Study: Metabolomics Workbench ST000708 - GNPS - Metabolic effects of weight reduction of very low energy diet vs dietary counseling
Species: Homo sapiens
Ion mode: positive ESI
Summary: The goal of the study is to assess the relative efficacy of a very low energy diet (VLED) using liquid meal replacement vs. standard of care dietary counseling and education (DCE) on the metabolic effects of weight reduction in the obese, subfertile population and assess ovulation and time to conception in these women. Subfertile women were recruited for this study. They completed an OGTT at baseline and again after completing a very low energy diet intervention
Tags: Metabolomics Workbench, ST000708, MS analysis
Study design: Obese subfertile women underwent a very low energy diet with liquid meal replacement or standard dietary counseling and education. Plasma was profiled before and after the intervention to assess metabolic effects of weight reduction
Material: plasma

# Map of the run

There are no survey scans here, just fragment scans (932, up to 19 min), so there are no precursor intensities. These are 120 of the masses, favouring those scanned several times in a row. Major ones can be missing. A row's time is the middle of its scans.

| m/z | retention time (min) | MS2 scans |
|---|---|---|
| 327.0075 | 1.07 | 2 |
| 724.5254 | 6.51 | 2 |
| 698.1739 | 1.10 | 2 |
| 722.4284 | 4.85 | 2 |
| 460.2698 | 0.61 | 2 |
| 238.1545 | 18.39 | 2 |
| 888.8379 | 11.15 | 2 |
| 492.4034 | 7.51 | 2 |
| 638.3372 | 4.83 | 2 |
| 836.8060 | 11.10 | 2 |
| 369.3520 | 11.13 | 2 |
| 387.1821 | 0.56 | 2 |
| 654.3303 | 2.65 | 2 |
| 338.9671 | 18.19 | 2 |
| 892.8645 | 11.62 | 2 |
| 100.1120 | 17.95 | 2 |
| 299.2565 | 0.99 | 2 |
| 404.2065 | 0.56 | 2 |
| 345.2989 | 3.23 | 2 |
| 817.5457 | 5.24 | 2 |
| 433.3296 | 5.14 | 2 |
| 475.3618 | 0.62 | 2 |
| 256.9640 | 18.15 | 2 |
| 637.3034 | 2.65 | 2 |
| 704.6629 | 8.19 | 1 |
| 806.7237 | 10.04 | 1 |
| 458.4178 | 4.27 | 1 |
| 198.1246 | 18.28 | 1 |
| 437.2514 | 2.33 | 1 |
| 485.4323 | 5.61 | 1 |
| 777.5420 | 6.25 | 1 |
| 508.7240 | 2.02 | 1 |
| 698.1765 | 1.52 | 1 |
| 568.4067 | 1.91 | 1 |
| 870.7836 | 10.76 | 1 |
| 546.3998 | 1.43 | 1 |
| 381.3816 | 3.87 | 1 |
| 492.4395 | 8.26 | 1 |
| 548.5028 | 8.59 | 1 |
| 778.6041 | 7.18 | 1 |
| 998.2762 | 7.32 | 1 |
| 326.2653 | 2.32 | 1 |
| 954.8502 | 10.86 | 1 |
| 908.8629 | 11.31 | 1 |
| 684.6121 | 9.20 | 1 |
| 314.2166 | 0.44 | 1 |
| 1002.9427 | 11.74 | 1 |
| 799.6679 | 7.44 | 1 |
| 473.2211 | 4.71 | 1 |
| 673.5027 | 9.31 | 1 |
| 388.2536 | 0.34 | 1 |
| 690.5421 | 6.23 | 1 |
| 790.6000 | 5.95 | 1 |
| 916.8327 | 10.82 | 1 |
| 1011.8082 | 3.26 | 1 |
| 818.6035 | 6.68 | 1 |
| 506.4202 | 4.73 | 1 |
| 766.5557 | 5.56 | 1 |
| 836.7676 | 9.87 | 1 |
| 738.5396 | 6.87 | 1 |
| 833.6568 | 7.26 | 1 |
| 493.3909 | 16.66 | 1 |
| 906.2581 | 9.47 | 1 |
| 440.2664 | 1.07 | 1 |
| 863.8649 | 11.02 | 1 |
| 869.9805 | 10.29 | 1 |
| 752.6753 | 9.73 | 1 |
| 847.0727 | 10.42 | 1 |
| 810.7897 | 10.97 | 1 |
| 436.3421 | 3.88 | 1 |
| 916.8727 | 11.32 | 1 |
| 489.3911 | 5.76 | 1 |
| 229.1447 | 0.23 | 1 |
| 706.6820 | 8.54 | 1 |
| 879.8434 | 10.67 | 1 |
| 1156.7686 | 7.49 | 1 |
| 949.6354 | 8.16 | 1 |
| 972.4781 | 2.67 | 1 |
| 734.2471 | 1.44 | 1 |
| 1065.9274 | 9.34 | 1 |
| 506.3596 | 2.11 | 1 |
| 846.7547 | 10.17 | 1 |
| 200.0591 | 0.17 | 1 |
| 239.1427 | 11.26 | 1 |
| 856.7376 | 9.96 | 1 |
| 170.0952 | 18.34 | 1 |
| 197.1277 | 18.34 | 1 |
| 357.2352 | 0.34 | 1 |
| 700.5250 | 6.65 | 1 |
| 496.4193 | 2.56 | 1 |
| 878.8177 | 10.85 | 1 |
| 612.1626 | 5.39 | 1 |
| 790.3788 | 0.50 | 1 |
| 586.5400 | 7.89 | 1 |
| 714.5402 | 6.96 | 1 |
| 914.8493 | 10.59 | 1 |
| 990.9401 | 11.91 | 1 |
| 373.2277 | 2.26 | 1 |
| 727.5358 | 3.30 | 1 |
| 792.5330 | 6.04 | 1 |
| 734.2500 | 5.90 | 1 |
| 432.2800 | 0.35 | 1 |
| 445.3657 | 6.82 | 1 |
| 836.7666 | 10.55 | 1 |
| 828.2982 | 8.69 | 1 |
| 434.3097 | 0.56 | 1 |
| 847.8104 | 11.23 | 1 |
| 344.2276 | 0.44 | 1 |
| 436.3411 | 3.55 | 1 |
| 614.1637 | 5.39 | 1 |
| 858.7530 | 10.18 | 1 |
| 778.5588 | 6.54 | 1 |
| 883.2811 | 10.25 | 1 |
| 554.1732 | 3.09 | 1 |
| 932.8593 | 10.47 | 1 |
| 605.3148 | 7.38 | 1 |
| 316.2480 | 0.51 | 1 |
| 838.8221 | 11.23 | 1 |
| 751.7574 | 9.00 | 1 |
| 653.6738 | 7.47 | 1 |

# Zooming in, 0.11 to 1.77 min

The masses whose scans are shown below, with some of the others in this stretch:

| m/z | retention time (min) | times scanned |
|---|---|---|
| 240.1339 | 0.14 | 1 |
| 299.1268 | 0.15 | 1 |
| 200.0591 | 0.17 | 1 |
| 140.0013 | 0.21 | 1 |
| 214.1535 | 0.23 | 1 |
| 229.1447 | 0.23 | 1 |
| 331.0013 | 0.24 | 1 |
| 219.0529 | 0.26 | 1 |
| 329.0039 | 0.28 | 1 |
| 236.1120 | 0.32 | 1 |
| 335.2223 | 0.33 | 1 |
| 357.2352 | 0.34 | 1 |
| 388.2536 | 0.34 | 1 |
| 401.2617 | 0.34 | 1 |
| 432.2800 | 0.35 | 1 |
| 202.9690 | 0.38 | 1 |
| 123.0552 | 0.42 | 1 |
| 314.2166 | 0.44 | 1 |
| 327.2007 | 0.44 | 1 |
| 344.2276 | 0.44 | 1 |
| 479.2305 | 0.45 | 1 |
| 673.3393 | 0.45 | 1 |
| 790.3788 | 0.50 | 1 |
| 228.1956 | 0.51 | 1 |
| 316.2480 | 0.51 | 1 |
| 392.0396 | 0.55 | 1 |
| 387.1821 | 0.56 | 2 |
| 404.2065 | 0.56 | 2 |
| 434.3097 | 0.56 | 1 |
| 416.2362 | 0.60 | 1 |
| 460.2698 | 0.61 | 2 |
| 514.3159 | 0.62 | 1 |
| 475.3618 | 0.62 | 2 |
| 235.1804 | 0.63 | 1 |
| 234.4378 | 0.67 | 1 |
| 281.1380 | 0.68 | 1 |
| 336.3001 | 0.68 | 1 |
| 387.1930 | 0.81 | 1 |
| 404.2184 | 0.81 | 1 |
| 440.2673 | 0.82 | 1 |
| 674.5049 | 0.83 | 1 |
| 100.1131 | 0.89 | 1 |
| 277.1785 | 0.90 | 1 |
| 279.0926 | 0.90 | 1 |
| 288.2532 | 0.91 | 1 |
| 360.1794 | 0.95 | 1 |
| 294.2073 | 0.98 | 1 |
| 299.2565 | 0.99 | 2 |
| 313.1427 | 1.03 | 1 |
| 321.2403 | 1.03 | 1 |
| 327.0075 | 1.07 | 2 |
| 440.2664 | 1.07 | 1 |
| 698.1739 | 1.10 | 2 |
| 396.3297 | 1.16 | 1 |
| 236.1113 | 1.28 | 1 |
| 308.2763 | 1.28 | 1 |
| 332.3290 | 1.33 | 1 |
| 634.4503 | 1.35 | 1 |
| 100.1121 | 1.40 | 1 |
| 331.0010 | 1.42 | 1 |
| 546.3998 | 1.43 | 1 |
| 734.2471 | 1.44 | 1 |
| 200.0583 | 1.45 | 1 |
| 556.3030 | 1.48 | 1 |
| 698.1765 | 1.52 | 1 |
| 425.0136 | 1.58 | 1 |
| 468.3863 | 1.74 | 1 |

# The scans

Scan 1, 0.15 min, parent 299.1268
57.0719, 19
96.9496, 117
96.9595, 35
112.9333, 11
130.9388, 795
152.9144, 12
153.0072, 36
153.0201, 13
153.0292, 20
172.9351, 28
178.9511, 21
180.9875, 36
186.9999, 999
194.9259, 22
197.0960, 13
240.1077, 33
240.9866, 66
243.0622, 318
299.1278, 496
C12H28O2PS2+; most likely C12H27O2PS2 as [M+H]+. No structure assigned.
Candidates for C12H27O2PS2 [M+H]+, with the chance of each: 8% 1-bis(butylsulfanyl)phosphoryloxybutane, CCCCOP(=O)(SCCCC)SCCCC | 8% CC(C)COP(=O)(SCC(C)C)SCC(C)C | 3% 2-bis(butan-2-ylsulfanyl)phosphoryloxybutane, CCC(C)OP(=O)(SC(C)CC)SC(C)CC | 81% something else
Fragment ions: 96.9496: H2O2PS+ | 130.9388: H4O2PS2+ | 186.9999: C4H12O2PS2+ | 243.0622: C8H20O2PS2+ loss of C4H8 | 299.1278: C12H28O2PS2+ precursor

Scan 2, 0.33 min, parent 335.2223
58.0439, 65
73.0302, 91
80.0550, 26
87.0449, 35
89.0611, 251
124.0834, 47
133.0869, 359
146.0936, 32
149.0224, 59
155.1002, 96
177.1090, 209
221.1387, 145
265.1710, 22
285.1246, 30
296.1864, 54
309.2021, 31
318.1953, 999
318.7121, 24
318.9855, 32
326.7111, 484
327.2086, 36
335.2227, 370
Best ion formula, uncertain: C20H31O4+.

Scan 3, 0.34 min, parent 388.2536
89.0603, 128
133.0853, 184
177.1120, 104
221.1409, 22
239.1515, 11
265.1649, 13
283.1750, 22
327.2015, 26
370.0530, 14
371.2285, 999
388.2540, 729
Octaethylene glycol, OCCOCCOCCOCCOCCOCCOCCOCCO; C16H34O9, [M+NH4]+. No standard was run. Likely class: Organooxygen compounds.
Candidates for C16H34O9 [M+NH4]+, with the chance of each: 91% Octaethylene glycol, OCCOCCOCCOCCOCCOCCOCCOCCO | 9% something else
Fragment ions: 89.0603: C4H9O2+ (piece *CCOCCO) | 133.0853: C6H13O3+ (piece *CCOCCOCCO) | 177.1120: C8H17O4+ (piece *CCOCCOCCOCCO) | 371.2285: C16H35O9+ loss of NH3 | 388.2540: C16H38NO9+ precursor

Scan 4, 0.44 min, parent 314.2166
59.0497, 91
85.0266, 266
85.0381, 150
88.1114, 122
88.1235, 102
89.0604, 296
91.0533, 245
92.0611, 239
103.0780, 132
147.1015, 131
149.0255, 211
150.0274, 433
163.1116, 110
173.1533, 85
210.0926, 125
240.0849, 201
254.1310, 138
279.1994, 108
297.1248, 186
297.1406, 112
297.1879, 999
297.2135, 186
By mass alone: 89.0604 C4H9O2+, 88.1114 C5H14N+, 59.0497 C3H7O+.

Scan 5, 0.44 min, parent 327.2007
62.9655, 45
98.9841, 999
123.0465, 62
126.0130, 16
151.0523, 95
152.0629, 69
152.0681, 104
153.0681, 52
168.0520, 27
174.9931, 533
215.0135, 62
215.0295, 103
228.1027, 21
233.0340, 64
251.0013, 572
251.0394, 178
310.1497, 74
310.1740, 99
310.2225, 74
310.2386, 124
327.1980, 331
Best ion formula, uncertain: C14H31O8+. This spectrum alone may not be enough to confirm it.

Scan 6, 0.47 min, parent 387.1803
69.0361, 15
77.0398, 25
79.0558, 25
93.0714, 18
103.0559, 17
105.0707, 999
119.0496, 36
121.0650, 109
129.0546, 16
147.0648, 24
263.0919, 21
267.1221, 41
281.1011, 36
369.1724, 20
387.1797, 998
C22H27O6+; most likely C22H26O6 as [M+H]+. No structure assigned.
Candidates for C22H26O6 [M+H]+, with the chance of each: 51% Cc1ccc(C2OC3COC(c4ccc(C)cc4)OC3C(C(O)CO)O2)cc1 | 5% Cc1ccc(C2OCC(C3OC(c4ccc(C)cc4)OC3C(O)CO)O2)cc1 | 4% Cc1ccc(C2OCC(C(O)C(O)C3COC(c4ccc(C)cc4)O3)O2)cc1 | 40% something else
Fragment ions: 105.0707: C8H9+ | 121.0650: C8H9O+ | 267.1221: C14H19O5+ | 387.1797: C22H27O6+ precursor

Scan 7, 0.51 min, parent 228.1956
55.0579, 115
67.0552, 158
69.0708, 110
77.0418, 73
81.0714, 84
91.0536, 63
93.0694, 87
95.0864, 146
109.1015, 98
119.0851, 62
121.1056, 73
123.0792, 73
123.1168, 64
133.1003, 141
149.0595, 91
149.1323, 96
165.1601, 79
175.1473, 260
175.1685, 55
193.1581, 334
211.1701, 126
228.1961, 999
Composition C13H26NO2+; not identified further. Likely class: Fatty Acyls.
Fragment ions: 67.0552: C5H7+ | 69.0708: C5H9+ | 91.0536: C7H7+ | 93.0694: C7H9+ | 95.0864: C7H11+ | 109.1015: C8H13+ | 119.0851: C9H11+ | 123.1168: C9H15+ | 133.1003: C10H13+ | 149.1323: C11H17+ | 175.1473: C13H19+ loss of 2 H2O + NH3 | 175.1685: C10H23O2+ loss of C3H3N | 193.1581: C13H21O+ loss of H2O + NH3 | 211.1701: C13H23O2+ loss of NH3 | 228.1961: C13H26NO2+ precursor

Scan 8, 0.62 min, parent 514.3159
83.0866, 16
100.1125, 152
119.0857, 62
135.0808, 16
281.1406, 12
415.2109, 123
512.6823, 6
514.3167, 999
By mass alone: 135.0808 C9H11O+, 119.0857 C9H11+, 100.1125 C6H14N+. Ranked ion formulas (unconfirmed): C30H44NO6+, score 0.48.

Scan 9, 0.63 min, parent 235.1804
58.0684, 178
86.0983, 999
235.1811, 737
Composition C14H23N2O+; not identified further. A better scan would help confirm this. Some main peaks are unassigned, so the spectrum may be mixed.

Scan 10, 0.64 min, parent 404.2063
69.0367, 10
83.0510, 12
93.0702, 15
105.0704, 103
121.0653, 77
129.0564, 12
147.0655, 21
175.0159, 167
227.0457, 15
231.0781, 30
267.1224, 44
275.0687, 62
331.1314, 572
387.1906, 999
Elutes with scan 6, and together they fit one molecule, C22H26O6, as [M+H]+ there and [M+NH4]+ here. That would make the ion C22H30NO6+.

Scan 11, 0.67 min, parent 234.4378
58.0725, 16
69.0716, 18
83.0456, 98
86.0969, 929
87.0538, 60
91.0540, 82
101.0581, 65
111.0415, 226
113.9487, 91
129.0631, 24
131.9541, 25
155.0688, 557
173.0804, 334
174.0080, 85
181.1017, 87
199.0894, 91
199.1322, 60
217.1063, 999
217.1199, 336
No confident match or formula.

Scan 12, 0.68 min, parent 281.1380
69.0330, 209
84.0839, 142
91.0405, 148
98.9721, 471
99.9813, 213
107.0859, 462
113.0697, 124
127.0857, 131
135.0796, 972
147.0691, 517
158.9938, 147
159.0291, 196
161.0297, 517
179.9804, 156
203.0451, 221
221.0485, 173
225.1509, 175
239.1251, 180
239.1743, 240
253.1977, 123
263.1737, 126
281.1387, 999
Best ion formula, uncertain: C15H21O5+.

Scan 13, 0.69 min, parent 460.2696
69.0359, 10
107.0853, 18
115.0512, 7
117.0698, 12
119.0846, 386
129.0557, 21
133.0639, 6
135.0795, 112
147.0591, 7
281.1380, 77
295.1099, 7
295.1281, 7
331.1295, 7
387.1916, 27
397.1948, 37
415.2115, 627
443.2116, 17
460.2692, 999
Best ion formula, uncertain: C26H38NO6+.
Fragment ions: 119.0846: C9H11+ | 135.0795: C9H11O+ | 281.1380: C15H21O5+ | 415.2115: C24H31O6+ loss of C2H7N | 460.2692: C26H38NO6+ precursor

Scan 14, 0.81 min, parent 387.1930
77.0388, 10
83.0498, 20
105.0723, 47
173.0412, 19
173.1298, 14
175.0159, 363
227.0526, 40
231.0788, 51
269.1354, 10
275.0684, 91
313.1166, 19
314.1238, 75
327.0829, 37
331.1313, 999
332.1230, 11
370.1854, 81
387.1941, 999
Mass differences fit C4H8 to 331.1313. Ranked ion formulas (unconfirmed): C18H31N2O5S+, score 0.09.

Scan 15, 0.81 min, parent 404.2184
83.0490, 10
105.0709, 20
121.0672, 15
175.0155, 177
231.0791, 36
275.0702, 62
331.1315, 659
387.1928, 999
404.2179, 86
Likely metal adduct ion.

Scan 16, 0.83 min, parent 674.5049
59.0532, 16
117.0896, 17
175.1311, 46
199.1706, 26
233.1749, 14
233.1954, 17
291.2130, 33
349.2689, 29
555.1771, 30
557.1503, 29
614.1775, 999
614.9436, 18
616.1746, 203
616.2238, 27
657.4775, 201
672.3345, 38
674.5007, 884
Best ion formula, uncertain: C33H72NO12+. Some main peaks are unassigned, so the spectrum may be mixed.

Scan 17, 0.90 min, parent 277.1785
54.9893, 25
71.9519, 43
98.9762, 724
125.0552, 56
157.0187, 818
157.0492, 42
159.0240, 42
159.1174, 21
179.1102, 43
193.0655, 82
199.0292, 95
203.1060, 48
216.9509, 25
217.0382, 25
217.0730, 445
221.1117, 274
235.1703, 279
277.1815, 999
Likely calcium adduct ion: CaC11H29N2O3+.

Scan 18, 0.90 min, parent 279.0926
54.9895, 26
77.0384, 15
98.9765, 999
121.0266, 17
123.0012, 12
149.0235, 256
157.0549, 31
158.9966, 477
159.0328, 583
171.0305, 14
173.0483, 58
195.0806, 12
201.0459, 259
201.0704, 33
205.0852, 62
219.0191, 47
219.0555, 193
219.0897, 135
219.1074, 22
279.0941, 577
Composition C18H16OP+; not identified further. Some main peaks are unassigned, so the spectrum may be mixed.

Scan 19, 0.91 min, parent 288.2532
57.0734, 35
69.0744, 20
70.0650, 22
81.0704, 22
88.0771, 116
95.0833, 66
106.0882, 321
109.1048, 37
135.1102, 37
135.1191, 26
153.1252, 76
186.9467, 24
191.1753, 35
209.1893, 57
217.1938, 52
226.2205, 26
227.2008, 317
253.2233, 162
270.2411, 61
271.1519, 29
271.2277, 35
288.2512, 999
Composition C16H34NO3+; not identified further. A better scan would help confirm this.

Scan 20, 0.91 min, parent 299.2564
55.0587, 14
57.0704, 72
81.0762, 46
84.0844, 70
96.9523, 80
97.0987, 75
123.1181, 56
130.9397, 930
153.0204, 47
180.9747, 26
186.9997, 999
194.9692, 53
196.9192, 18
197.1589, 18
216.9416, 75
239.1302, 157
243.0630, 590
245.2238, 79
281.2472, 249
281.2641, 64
Best ion formula, uncertain: C18H35O3+. A better scan would help confirm this. Some main peaks are unassigned, so the spectrum may be mixed.

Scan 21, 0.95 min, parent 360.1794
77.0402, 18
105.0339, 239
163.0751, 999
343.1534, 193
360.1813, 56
Tentatively Di(propylene glycol) dibenzoate, CC(COCC(C)OC(=O)c1ccccc1)OC(=O)c1ccccc1 or a related isomer (C20H22O5, [M+NH4]+).
Candidates for C20H22O5 [M+NH4]+, with the chance of each: 40% Di(propylene glycol) dibenzoate, CC(COCC(C)OC(=O)c1ccccc1)OC(=O)c1ccccc1 | 8% 3-(3-benzoyloxypropoxy)propyl benzoate, O=C(OCCCOCCCOC(=O)c1ccccc1)c1ccccc1 | 4% 2-(2-benzoyloxypropoxy)propyl benzoate, CC(COC(=O)c1ccccc1)OCC(C)OC(=O)c1ccccc1 | 3% 2-(1-benzoyloxypropan-2-yloxy)propyl benzoate, CC(COC(=O)c1ccccc1)OC(C)COC(=O)c1ccccc1 | 45% something else
Fragment ions: 105.0339: C7H5O+ | 163.0751: C10H11O2+ | 343.1534: C20H23O5+ loss of NH3 | 360.1813: C20H26NO5+ precursor

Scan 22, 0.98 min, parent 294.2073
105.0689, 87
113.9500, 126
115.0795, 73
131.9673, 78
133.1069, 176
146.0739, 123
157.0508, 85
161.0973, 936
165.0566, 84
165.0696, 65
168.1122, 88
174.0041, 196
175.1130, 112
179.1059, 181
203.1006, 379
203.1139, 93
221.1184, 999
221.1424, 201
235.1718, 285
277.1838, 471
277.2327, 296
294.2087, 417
Composition C17H28NO3+; not identified further. A better scan would help confirm this.

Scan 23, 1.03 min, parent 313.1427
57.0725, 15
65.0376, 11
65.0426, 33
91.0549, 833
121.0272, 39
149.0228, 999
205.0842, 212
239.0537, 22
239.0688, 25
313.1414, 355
Benzyl butyl phthalate, CCCCOC(=O)c1ccccc1C(=O)OCc1ccccc1 or a close isomer (C19H20O4, [M+H]+).
Candidates for C19H20O4 [M+H]+, with the chance of each: 42% Benzyl butyl phthalate, CCCCOC(=O)c1ccccc1C(=O)OCc1ccccc1 | 58% something else
Fragment ions: 91.0549: C7H7+ | 149.0228: C8H5O3+ | 313.1414: C19H21O4+ precursor

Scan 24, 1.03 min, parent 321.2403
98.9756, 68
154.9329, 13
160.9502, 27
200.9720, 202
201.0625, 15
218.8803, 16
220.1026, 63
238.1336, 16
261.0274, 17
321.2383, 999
Best ion formula, uncertain: C18H34NaO3+. This ion alone may not settle the call.

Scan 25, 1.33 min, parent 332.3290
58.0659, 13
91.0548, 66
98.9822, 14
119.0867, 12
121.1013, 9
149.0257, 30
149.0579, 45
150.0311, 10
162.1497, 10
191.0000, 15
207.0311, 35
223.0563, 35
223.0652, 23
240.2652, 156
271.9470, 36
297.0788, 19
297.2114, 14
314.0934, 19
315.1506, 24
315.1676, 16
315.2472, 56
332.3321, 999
Best ion formula, uncertain: C23H42N+.

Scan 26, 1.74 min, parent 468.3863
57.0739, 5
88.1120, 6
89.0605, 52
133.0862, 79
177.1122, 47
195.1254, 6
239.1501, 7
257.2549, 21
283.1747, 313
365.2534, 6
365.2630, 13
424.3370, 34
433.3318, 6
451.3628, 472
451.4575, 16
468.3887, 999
C24H54NO7+; most likely C24H50O7 as [M+NH4]+. No structure assigned. Likely class: Organooxygen compounds.
Candidates for C24H50O7 [M+NH4]+, with the chance of each: 45% Hexaethylene glycol monododecyl ether, CCCCCCCCCCCCOCCOCCOCCOCCOCCOCCO | 4% CCCCCCCCCCC(C)OCCOCCOCCOCCOCCOCCO (in silico) | 3% CCCCCCCC(CCCC)OCCOCCOCCOCCOCCOCCO | 48% something else
Fragment ions: 283.1747: C12H27O7+ | 451.3628: C24H51O7+ loss of NH3 | 468.3887: C24H54NO7+ precursor

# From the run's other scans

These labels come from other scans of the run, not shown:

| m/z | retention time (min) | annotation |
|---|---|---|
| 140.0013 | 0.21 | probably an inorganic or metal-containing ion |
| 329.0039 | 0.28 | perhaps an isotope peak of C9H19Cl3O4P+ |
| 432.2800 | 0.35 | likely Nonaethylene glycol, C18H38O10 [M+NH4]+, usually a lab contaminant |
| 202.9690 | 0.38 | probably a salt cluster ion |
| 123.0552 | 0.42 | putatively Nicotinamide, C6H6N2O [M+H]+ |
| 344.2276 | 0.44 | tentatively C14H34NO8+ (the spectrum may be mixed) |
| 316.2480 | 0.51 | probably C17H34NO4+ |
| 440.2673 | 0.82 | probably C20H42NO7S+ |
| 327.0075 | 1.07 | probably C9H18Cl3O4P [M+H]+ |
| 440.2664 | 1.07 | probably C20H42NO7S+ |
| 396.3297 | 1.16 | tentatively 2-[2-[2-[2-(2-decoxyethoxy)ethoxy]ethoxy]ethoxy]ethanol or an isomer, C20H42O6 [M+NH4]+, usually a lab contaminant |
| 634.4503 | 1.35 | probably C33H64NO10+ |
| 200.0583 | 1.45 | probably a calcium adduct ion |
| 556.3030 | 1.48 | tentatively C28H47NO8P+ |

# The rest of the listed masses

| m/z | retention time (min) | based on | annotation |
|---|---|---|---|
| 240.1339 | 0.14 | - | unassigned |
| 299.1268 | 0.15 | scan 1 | probably C12H27O2PS2 [M+H]+ |
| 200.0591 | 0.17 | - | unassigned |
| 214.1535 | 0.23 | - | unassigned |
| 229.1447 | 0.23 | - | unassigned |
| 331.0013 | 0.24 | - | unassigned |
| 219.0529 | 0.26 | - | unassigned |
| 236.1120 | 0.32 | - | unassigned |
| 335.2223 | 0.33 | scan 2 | tentatively C20H31O4+ |
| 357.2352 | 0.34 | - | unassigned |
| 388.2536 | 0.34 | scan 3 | Octaethylene glycol, C16H34O9 [M+NH4]+, usually a lab contaminant |
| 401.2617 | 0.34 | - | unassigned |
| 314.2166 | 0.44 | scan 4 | unassigned |
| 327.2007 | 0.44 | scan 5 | tentatively C14H31O8+ |
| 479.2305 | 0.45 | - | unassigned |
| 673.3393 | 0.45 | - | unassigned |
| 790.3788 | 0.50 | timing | probably [2M+NH4]+ of the molecule that gives 387.1821 (C22H26O6) |
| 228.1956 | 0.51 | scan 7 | C13H26NO2+ |
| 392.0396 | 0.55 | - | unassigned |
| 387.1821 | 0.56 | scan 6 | probably C22H26O6 [M+H]+ |
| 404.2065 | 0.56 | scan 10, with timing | probably [M+NH4]+ of the molecule that gives 387.1821 (C22H26O6) |
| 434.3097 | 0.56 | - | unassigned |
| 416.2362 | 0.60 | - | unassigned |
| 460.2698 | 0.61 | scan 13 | tentatively C26H38NO6+ |
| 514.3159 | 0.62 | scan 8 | unassigned |
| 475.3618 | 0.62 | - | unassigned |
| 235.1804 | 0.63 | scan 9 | probably C14H23N2O+ (the spectrum may be mixed) |
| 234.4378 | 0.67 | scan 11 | unassigned |
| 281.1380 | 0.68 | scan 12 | tentatively C15H21O5+ |
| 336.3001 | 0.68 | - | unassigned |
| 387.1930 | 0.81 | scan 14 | unassigned |
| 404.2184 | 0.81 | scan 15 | probably a metal adduct ion |
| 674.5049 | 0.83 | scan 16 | tentatively C33H72NO12+ (the spectrum may be mixed) |
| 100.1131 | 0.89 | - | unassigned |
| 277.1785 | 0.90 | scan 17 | probably a calcium adduct ion |
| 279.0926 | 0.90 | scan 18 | probably C18H16OP+ (the spectrum may be mixed) |
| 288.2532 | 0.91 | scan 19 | probably C16H34NO3+ |
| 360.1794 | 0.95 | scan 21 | tentatively Di(propylene glycol) dibenzoate or an isomer, C20H22O5 [M+NH4]+, usually a lab contaminant |
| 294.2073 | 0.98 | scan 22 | probably C17H28NO3+ |
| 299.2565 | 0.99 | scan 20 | tentatively C18H35O3+ (the spectrum may be mixed) |
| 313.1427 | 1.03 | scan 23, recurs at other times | Benzyl butyl phthalate or an isomer, C19H20O4 [M+H]+, usually a lab contaminant (perhaps background, or a peak's tail) |
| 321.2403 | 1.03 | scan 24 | tentatively C18H34NaO3+ |
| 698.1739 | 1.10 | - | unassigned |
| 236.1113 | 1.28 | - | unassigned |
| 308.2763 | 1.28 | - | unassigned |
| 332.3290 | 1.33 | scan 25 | tentatively C23H42N+ |
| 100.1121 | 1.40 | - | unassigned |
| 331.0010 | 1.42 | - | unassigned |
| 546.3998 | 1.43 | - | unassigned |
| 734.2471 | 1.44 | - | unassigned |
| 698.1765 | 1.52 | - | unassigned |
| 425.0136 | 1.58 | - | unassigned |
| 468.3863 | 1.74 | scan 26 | probably C24H50O7 [M+NH4]+ |

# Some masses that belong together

- At 0.56 min, 3 masses probably come from one molecule, C22H26O6: 387.1821 [M+H]+, 404.2065 [M+NH4]+ and 790.3788 [2M+NH4]+.